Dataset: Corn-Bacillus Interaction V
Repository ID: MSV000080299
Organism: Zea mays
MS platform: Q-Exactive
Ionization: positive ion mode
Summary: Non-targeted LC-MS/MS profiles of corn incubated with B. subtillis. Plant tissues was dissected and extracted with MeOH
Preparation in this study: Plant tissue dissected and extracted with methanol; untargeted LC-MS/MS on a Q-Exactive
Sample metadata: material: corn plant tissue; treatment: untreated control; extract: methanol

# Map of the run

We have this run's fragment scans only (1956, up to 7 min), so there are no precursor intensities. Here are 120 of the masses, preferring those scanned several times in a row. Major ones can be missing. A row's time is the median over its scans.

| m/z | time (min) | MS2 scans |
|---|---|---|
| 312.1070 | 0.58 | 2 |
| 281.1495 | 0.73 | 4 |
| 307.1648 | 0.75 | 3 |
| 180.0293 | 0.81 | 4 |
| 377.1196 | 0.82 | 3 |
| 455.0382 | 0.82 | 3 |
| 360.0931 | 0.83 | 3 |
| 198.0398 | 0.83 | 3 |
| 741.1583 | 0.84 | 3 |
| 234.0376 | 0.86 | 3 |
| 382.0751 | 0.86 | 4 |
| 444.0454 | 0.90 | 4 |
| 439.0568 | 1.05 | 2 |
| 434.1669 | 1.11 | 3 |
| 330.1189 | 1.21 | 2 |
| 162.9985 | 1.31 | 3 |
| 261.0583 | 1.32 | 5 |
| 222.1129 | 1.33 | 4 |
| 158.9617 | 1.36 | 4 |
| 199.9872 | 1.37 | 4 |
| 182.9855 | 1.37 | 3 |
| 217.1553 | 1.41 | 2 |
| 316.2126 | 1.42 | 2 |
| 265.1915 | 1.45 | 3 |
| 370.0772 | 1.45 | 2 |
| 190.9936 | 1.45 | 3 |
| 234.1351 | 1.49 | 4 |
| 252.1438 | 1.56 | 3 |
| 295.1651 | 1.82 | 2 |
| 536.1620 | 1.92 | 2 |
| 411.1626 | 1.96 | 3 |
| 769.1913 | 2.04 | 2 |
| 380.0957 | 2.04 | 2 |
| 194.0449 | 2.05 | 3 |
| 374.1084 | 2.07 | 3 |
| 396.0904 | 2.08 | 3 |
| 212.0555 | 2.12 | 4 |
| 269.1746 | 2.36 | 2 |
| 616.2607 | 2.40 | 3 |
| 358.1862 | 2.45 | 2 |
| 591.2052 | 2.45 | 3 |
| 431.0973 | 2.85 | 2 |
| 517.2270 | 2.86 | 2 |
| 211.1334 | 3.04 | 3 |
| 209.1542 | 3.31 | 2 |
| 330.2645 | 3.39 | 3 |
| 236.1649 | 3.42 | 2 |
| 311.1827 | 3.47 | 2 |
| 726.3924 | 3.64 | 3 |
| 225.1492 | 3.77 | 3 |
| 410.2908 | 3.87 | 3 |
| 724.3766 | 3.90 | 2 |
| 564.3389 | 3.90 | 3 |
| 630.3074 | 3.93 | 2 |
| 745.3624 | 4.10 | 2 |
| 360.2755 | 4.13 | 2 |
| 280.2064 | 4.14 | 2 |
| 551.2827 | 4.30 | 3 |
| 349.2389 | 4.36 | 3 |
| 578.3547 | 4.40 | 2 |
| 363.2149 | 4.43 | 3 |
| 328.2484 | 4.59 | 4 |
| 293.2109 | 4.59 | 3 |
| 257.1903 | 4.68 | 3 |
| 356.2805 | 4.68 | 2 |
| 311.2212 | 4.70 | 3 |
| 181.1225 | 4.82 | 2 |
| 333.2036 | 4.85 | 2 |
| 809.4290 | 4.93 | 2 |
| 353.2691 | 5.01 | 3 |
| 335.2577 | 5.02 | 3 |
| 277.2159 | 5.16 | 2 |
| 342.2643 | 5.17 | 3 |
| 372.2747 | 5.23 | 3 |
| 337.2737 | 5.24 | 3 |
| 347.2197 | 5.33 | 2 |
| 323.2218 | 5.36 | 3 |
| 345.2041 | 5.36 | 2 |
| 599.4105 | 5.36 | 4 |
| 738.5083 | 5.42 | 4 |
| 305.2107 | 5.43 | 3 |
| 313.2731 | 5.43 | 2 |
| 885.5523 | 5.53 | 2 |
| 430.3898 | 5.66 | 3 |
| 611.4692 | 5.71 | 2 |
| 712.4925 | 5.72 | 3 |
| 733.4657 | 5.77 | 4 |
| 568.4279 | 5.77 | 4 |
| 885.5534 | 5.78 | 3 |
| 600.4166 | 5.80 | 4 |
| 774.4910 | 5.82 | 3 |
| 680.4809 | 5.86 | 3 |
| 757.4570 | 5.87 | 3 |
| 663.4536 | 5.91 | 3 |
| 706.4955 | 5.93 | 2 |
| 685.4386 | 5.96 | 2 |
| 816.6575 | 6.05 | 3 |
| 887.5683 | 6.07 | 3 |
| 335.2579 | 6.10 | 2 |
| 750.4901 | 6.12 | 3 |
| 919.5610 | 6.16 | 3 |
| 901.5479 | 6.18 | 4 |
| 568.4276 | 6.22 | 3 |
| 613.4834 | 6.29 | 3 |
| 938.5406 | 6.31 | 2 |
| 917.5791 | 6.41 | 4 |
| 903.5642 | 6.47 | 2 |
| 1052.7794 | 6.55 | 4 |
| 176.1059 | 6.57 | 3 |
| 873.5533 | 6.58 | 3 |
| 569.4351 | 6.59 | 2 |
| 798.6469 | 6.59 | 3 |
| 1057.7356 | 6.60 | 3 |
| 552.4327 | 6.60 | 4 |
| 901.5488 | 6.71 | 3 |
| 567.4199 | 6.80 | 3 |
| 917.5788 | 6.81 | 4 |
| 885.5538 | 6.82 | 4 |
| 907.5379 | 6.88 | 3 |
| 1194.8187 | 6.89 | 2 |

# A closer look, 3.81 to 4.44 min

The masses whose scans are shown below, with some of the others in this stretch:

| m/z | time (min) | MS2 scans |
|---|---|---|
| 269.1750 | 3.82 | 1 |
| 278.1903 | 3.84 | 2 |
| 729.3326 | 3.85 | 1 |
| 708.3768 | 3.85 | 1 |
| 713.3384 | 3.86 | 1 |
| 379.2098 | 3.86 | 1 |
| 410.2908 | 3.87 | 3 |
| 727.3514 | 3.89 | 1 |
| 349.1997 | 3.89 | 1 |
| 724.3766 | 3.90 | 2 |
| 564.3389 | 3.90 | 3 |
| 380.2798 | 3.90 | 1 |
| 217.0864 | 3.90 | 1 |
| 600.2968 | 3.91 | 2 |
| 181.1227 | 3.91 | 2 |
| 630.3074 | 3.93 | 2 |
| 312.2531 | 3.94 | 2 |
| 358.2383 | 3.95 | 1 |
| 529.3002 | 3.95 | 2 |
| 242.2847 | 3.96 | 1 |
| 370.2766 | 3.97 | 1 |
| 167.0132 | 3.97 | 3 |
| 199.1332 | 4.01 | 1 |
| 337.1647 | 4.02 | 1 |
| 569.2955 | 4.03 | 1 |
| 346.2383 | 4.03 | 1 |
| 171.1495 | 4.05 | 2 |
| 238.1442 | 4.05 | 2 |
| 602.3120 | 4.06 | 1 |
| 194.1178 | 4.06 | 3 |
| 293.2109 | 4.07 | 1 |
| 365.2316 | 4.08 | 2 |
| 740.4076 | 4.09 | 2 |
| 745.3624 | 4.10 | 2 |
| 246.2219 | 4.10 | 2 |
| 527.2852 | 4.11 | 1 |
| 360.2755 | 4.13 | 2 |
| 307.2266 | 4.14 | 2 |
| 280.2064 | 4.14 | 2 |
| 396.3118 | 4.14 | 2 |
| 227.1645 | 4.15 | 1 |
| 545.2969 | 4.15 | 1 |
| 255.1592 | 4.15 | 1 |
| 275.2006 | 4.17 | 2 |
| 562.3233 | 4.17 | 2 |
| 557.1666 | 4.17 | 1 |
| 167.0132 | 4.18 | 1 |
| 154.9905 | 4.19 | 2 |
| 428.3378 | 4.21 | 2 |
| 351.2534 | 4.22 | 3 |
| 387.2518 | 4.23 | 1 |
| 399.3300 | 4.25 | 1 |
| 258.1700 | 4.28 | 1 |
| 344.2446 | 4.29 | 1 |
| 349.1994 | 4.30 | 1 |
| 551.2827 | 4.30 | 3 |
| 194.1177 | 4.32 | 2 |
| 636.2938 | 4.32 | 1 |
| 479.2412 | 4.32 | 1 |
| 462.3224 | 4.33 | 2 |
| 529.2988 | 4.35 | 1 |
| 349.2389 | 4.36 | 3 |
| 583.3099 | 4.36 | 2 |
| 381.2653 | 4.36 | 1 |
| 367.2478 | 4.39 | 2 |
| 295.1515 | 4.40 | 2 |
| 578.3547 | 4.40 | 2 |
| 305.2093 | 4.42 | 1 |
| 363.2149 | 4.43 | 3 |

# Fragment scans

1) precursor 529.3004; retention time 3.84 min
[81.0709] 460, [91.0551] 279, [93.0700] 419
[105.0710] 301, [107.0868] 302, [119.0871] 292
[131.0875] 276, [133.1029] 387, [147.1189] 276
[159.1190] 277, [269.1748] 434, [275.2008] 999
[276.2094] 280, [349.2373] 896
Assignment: Ion formula C27H45O10+; adduct and structure open. This scan alone may not settle the call. Estimated probability 0.92.
Peaks:
  81.0709 = C6H9+
  91.0551 = C7H7+
  93.0700 = C7H9+
  269.1748 = C15H25O4+
  275.2008 = C18H27O2+
  276.2094 = C18H28O2+•
  349.2373 = C21H33O4+ (C6H12O6 lost)

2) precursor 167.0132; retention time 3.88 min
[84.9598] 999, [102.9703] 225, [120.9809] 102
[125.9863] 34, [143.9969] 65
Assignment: Reads as inorganic or metal-containing ion. Estimated probability 0.80.

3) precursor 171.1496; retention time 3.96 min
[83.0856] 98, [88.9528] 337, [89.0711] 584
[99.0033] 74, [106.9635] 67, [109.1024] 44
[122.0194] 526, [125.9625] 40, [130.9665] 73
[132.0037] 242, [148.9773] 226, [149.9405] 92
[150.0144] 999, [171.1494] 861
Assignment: Best ion formula, uncertain: C9H19N2O+. This spectrum alone may not be enough to confirm it. Some main peaks are unassigned, so the spectrum may be mixed.

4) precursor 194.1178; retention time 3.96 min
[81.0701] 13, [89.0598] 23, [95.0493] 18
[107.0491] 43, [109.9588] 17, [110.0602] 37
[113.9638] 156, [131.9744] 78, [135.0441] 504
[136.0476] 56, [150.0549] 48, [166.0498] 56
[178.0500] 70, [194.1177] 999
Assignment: Best ion formula, uncertain: C11H16NO2+. Estimated probability 0.79.
Peaks:
  107.0491 = C7H7O+ (C4H9NO lost)
  110.0602 = C6H8NO+ (C5H8O lost)
  135.0441 = C8H7O2+ (C3H9N lost)
  150.0549 = C8H8NO2+ (C3H8 lost)
  194.1177 = precursor

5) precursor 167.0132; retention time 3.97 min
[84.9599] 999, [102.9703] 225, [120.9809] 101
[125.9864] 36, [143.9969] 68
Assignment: Reads as inorganic or metal-containing ion. Estimated probability 0.80.

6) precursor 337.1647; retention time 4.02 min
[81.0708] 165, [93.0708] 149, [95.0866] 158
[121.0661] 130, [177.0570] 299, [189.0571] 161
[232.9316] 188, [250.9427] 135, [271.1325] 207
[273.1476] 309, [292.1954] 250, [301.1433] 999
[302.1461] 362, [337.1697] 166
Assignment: Neutral losses: 2 H2O to 301.1433, CH2O2 + H2O to 273.1476. Fragments with one fitting formula: 93.0708 C7H9+, 81.0708 C6H9+.

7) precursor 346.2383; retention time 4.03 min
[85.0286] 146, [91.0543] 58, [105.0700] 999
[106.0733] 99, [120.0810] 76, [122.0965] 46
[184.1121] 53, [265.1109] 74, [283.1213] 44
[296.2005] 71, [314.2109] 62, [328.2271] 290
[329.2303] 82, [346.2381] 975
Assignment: C21H32NO3+; most likely C21H31NO3 as [M+H]+. No structure assigned. Estimated probability 0.90.
Peaks:
  85.0286 = C4H5O2+
  91.0543 = C7H7+
  105.0700 = C8H9+
  120.0810 = C8H10N+
  122.0965 = C8H12N+
  184.1121 = C13H14N+ (C8H18O3 lost)
  296.2005 = C20H26NO+
  314.2109 = C20H28NO2+ (CH4O lost)
  328.2271 = C21H30NO2+ (H2O lost)
  346.2381 = precursor

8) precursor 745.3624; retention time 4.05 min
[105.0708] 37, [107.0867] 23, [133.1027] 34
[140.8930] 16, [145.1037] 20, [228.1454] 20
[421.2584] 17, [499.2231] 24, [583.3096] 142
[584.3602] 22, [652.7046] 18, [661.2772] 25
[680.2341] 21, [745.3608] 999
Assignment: Best ion formula, uncertain: C34H58NaO16+. Another ion of the same compound would help confirm this.

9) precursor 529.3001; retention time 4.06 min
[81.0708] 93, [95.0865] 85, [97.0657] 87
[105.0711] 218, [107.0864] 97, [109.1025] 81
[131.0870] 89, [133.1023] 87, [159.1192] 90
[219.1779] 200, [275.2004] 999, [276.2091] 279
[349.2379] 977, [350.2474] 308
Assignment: Best ion formula, uncertain: C27H45O10+. This scan alone may not settle the call. Estimated probability 0.86.
Peaks:
  81.0708 = C6H9+
  95.0865 = C7H11+
  97.0657 = C6H9O+
  107.0864 = C8H11+
  275.2004 = C18H27O2+
  276.2091 = C18H28O2+•
  349.2379 = C21H33O4+ (C6H12O6 lost)
  350.2474 = C21H34O4+•

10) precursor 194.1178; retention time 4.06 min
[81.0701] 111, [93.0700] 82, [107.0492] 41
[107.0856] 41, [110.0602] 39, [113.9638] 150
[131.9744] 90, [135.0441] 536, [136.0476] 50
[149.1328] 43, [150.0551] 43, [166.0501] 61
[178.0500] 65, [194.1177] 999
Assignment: Best ion formula, uncertain: C11H16NO2+. Estimated probability 0.79.
Peaks:
  81.0701 = C6H9+ (C5H7NO2 lost)
  93.0700 = C7H9+ (C4H7NO2 lost)
  107.0492 = C7H7O+ (C4H9NO lost)
  107.0856 = C8H11+ (C3H5NO2 lost)
  110.0602 = C6H8NO+ (C5H8O lost)
  135.0441 = C8H7O2+ (C3H9N lost)
  150.0551 = C8H8NO2+ (C3H8 lost)
  194.1177 = precursor

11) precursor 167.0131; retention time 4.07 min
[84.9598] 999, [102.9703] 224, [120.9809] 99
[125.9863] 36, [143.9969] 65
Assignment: Reads as inorganic or metal-containing ion. Estimated probability 0.80.

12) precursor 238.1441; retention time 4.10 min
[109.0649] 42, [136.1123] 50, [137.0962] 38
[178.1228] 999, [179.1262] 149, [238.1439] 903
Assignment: C13H20NO3+; most likely C13H19NO3 as [M+H]+. No structure assigned. Estimated probability 0.77.
Peaks:
  109.0649 = C7H9O+ (C6H11NO2 lost)
  136.1123 = C9H14N+ (C4H6O3 lost)
  178.1228 = C11H16NO+ (C2H4O2 lost)
  238.1439 = precursor

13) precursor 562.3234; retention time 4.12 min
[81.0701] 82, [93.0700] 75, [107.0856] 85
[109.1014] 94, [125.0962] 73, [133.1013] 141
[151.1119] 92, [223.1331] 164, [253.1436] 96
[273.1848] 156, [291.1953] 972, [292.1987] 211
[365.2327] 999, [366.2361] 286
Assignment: Best ion formula, uncertain: C27H48NO11+. Estimated probability 0.77.
Peaks:
  81.0701 = C6H9+
  93.0700 = C7H9+
  107.0856 = C8H11+
  109.1014 = C8H13+
  125.0962 = C8H13O+
  151.1119 = C10H15O+
  223.1331 = C13H19O3+
  253.1436 = C14H21O4+
  273.1848 = C18H25O2+
  291.1953 = C18H27O3+
  365.2327 = C21H33O5+ (C6H15NO6 lost)

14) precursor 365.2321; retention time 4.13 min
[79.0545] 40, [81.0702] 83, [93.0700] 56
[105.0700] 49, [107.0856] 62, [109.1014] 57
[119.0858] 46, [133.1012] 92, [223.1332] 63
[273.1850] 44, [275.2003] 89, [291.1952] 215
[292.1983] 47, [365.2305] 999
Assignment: Best ion formula, uncertain: C21H33O5+. This scan alone may not settle the call. Estimated probability 0.84.
Peaks:
  79.0545 = C6H7+
  81.0702 = C6H9+
  93.0700 = C7H9+
  105.0700 = C8H9+
  107.0856 = C8H11+
  109.1014 = C8H13+
  119.0858 = C9H11+
  223.1332 = C13H19O3+ (C8H14O2 lost)
  273.1850 = C18H25O2+ (C3H8O3 lost)
  275.2003 = C18H27O2+ (C3H6O3 lost)
  291.1952 = C18H27O3+ (C3H6O2 lost)
  365.2305 = precursor
Ranked candidates for C21H32O5 [M+H]+:
  Tetrahydrocortisone, CC12CCC(O)CC1CCC1C2C(=O)CC2(C)C1CCC2(O)C(=O)CO (0.19)
  other (0.81)

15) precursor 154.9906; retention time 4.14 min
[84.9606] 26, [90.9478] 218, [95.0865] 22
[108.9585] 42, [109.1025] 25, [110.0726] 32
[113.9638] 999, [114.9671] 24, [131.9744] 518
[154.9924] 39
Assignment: Reads as inorganic or metal-containing ion. Estimated probability 0.80.

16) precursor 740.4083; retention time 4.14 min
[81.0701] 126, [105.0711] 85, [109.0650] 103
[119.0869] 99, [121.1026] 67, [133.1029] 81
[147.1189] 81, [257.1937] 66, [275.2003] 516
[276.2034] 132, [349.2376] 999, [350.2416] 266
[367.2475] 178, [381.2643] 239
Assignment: C34H62NO16+; most likely C34H58O16 as [M+NH4]+. No structure assigned. Estimated probability 0.75.
Peaks:
  81.0701 = C6H9+
  109.0650 = C7H9O+
  275.2003 = C18H27O2+
  349.2376 = C21H33O4+
  367.2475 = C21H35O5+
  381.2643 = C22H37O5+

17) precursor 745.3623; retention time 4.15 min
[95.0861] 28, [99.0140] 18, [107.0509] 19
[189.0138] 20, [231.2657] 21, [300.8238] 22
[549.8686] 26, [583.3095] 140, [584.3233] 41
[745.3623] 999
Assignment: Elutes with scan 16, and the two masses fit one molecule, C34H58O16, as [M+NH4]+ there and [M+Na]+ here. So this ion is probably C34H58NaO16+.
Peaks:
  95.0861 = C7H11+
  583.3095 = C28H48NaO11+ (C6H10O5 lost)
  745.3623 = precursor

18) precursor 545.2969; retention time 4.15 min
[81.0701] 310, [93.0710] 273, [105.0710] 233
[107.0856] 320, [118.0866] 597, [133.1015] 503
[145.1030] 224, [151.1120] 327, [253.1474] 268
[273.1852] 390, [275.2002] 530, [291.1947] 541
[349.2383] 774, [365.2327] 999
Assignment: Ion formula C27H45O11+; adduct and structure open. Estimated probability 0.93.
Peaks:
  81.0701 = C6H9+
  93.0710 = C7H9+
  107.0856 = C8H11+
  151.1120 = C10H15O+
  273.1852 = C18H25O2+
  275.2002 = C18H27O2+
  291.1947 = C18H27O3+
  349.2383 = C21H33O4+ (C6H12O7 lost)
  365.2327 = C21H33O5+ (C6H12O6 lost)

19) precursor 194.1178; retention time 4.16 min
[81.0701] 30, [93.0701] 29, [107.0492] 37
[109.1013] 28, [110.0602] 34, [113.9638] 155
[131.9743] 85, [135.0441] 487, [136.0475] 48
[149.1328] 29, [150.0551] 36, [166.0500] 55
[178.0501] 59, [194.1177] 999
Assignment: Best ion formula, uncertain: C11H16NO2+. Estimated probability 0.79.
Peaks:
  81.0701 = C6H9+ (C5H7NO2 lost)
  93.0701 = C7H9+ (C4H7NO2 lost)
  107.0492 = C7H7O+ (C4H9NO lost)
  109.1013 = C8H13+ (C3H3NO2 lost)
  110.0602 = C6H8NO+ (C5H8O lost)
  135.0441 = C8H7O2+ (C3H9N lost)
  150.0551 = C8H8NO2+ (C3H8 lost)
  194.1177 = precursor

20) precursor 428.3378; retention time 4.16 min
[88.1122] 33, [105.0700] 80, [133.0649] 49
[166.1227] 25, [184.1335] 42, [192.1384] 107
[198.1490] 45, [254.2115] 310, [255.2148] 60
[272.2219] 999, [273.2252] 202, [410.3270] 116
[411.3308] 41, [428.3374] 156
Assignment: Best ion formula, uncertain: C24H46NO5+. This scan alone may not settle the call. Estimated probability 0.84.
Peaks:
  105.0700 = C8H9+
  133.0649 = C9H9O+
  184.1335 = C10H18NO2+
  192.1384 = C12H18NO+
  198.1490 = C11H20NO2+
  254.2115 = C15H28NO2+ (C9H18O3 lost)
  272.2219 = C15H30NO3+ (C9H16O2 lost)
  410.3270 = C24H44NO4+ (H2O lost)
  428.3374 = precursor

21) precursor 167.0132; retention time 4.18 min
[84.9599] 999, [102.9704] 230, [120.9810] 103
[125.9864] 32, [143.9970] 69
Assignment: Reads as inorganic or metal-containing ion. Estimated probability 0.80.

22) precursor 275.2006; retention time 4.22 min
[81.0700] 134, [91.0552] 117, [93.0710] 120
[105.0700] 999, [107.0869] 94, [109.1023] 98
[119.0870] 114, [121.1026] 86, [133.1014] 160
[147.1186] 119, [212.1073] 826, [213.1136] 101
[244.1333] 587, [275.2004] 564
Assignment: Ion formula C18H27O2+; adduct and structure open. This scan alone may not settle the call.

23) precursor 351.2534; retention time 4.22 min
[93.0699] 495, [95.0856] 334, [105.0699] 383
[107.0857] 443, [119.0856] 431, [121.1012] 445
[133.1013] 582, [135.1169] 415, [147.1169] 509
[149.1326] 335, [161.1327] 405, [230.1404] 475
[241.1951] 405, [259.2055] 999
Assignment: C21H35O4+; most likely C21H34O4 as [M+H]+. No structure assigned. Estimated probability 0.92.
Peaks:
  93.0699 = C7H9+
  95.0856 = C7H11+
  105.0699 = C8H9+
  107.0857 = C8H11+
  119.0856 = C9H11+
  135.1169 = C10H15+
  147.1169 = C11H15+
  149.1326 = C11H17+
  161.1327 = C12H17+ (C9H18O4 lost)
  241.1951 = C18H25+
  259.2055 = C18H27O+ (C3H8O3 lost)

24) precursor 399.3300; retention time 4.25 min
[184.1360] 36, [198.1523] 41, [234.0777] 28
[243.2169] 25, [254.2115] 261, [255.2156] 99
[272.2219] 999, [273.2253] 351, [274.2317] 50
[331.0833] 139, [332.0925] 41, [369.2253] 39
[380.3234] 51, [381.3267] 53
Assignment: Best ion formula, uncertain: C23H44NO4+. The selected precursor is its M+1 isotope peak. Estimated probability 0.72.

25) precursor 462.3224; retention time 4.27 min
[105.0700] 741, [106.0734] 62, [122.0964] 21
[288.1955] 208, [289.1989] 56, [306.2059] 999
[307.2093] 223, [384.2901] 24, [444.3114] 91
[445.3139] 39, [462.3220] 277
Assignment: Best ion formula, uncertain: C27H44NO5+. This scan alone may not settle the call. Estimated probability 0.78.
Peaks:
  105.0700 = C8H9+
  288.1955 = C18H26NO2+ (C9H18O3 lost)
  306.2059 = C18H28NO3+ (C9H16O2 lost)
  444.3114 = C27H42NO4+ (H2O lost)
  462.3220 = precursor

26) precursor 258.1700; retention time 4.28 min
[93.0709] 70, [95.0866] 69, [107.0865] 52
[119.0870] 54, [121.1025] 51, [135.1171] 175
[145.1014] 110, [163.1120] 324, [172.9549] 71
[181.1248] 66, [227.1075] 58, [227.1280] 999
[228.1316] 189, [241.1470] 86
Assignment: Best ion formula, uncertain: C13H24NO4+. Another ion of the same compound would help confirm this. Estimated probability 0.90.
Peaks:
  93.0709 = C7H9+ (C6H15NO4 lost)
  107.0865 = C8H11+ (C5H13NO4 lost)
  135.1171 = C10H15+ (C3H9NO4 lost)
  145.1014 = C11H13+
  163.1120 = C11H15O+
  227.1280 = C12H19O4+ (CH5N lost)

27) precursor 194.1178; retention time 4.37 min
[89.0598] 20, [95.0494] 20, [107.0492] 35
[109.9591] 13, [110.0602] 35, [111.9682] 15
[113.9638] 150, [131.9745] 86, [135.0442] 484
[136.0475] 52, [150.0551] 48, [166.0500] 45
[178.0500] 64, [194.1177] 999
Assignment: Best ion formula, uncertain: C11H16NO2+. Estimated probability 0.79.
Peaks:
  95.0494 = C6H7O+ (C5H9NO lost)
  107.0492 = C7H7O+ (C4H9NO lost)
  110.0602 = C6H8NO+ (C5H8O lost)
  135.0442 = C8H7O2+ (C3H9N lost)
  150.0551 = C8H8NO2+ (C3H8 lost)
  194.1177 = precursor

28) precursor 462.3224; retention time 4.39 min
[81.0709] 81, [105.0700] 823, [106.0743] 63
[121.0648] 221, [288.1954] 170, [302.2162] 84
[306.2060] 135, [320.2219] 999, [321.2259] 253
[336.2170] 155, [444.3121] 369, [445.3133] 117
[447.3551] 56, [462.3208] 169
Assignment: Best ion formula, uncertain: C27H44NO5+. This scan alone may not settle the call. Estimated probability 0.72.
Peaks:
  81.0709 = C6H9+
  105.0700 = C8H9+
  121.0648 = C8H9O+
  288.1954 = C18H26NO2+ (C9H18O3 lost)
  306.2060 = C18H28NO3+ (C9H16O2 lost)
  320.2219 = C19H30NO3+ (C8H14O2 lost)
  336.2170 = C19H30NO4+ (C8H14O lost)
  444.3121 = C27H42NO4+ (H2O lost)
  462.3208 = precursor

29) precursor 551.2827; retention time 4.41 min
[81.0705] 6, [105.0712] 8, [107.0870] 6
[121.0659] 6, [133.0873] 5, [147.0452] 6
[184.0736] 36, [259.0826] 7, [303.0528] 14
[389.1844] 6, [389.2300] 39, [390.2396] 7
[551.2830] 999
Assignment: Neutral losses: C6H10O5 to 389.2300. Fragments with one fitting formula: 81.0705 C6H9+.

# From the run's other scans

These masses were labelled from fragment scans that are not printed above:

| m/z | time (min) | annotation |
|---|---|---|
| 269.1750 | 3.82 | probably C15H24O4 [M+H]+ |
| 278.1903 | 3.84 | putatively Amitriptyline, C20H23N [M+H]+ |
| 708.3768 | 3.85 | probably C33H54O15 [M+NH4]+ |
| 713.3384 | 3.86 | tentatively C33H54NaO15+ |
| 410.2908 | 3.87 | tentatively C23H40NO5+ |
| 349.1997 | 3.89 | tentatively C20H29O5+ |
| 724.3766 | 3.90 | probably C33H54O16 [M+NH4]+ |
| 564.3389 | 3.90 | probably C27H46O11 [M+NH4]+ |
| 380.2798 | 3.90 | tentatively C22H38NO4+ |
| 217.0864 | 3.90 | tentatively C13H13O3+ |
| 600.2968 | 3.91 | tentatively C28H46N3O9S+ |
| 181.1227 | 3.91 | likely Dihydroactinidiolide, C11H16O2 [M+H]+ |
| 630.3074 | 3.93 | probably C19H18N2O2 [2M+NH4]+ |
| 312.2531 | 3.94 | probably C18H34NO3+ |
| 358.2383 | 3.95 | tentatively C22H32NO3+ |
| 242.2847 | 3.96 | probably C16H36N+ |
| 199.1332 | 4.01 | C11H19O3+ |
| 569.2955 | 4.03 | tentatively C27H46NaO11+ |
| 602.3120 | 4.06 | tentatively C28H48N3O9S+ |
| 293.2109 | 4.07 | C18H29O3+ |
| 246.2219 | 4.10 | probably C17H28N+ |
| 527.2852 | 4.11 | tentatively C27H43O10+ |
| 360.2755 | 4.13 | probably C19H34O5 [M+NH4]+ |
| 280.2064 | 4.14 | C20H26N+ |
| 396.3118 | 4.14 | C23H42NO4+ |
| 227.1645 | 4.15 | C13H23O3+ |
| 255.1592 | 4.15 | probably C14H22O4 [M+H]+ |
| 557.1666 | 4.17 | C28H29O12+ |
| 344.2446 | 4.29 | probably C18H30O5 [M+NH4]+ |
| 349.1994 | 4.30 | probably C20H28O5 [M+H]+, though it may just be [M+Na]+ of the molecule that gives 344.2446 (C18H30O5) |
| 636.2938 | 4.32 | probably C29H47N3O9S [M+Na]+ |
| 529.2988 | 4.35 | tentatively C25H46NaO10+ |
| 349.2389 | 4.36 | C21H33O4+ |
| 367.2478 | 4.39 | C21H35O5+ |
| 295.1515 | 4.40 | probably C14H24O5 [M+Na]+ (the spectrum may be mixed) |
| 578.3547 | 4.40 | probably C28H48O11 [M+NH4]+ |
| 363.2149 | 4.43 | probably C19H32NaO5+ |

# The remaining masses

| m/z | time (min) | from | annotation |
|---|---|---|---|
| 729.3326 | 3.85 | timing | probably [M+Na]+ of the molecule that gives 724.3766 (C33H54O16) |
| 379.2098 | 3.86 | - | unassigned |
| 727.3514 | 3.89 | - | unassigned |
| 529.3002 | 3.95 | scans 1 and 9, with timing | probably [M+H-H2O]+ of the molecule that gives 564.3389 (C27H46O11) |
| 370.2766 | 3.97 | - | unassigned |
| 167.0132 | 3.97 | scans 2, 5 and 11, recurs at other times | probably an inorganic or metal-containing ion (perhaps background, or a peak's tail) |
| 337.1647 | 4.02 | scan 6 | unassigned |
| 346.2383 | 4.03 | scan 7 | probably C21H31NO3 [M+H]+ |
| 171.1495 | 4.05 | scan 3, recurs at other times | tentatively C9H19N2O+ (the spectrum may be mixed) (perhaps background, or a peak's tail) |
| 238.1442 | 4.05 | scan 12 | probably C13H19NO3 [M+H]+ |
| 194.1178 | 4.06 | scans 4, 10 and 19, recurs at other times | tentatively C11H16NO2+ (perhaps background, or a peak's tail) |
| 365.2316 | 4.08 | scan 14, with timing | tentatively C21H33O5+, though it may just be [M+Na]+ of the molecule that gives 360.2755 (C19H34O5) |
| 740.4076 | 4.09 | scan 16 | probably C34H58O16 [M+NH4]+ |
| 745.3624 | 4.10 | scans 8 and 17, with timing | probably [M+Na]+ of the molecule that gives 740.4076 (C34H58O16) |
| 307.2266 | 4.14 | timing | probably [M+H-2H2O]+ of the molecule that gives 360.2755 (C19H34O5) |
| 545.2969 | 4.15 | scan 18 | C27H45O11+ |
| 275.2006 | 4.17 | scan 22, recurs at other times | probably C18H27O2+ (perhaps background, or a peak's tail) |
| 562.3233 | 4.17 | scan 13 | tentatively C27H48NO11+ |
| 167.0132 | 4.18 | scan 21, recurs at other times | probably an inorganic or metal-containing ion (perhaps background, or a peak's tail) |
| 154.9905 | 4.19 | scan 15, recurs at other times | probably an inorganic or metal-containing ion (perhaps background, or a peak's tail) |
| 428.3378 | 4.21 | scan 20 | tentatively C24H46NO5+ |
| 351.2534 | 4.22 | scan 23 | probably C21H34O4 [M+H]+ |
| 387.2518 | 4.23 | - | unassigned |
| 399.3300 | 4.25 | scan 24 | perhaps an isotope peak of C23H44NO4+ |
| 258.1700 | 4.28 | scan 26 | tentatively C13H24NO4+ |
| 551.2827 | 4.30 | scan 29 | unassigned |
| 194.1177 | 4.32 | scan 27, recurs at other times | tentatively C11H16NO2+ (perhaps background, or a peak's tail) |
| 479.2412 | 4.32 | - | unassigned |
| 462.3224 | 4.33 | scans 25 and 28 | tentatively C27H44NO5+ |
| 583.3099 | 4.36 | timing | probably [M+Na]+ of the molecule that gives 578.3547 (C28H48O11) |
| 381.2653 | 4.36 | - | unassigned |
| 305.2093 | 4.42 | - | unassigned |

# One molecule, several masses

- At 3.90 min, 2 masses probably come from one molecule, C33H54O16: 724.3766 [M+NH4]+ and 729.3326 [M+Na]+.
- At 3.90 min, 2 masses probably come from one molecule, C27H46O11: 564.3389 [M+NH4]+ and 529.3002 [M+H-H2O]+.
- At 4.09 min, 2 masses probably come from one molecule, C34H58O16: 740.4076 [M+NH4]+ and 745.3624 [M+Na]+.
- At 4.13 min, 2 masses probably come from one molecule, C19H34O5: 360.2755 [M+NH4]+ and 307.2266 [M+H-2H2O]+.
- At 4.40 min, 2 masses probably come from one molecule, C28H48O11: 578.3547 [M+NH4]+ and 583.3099 [M+Na]+.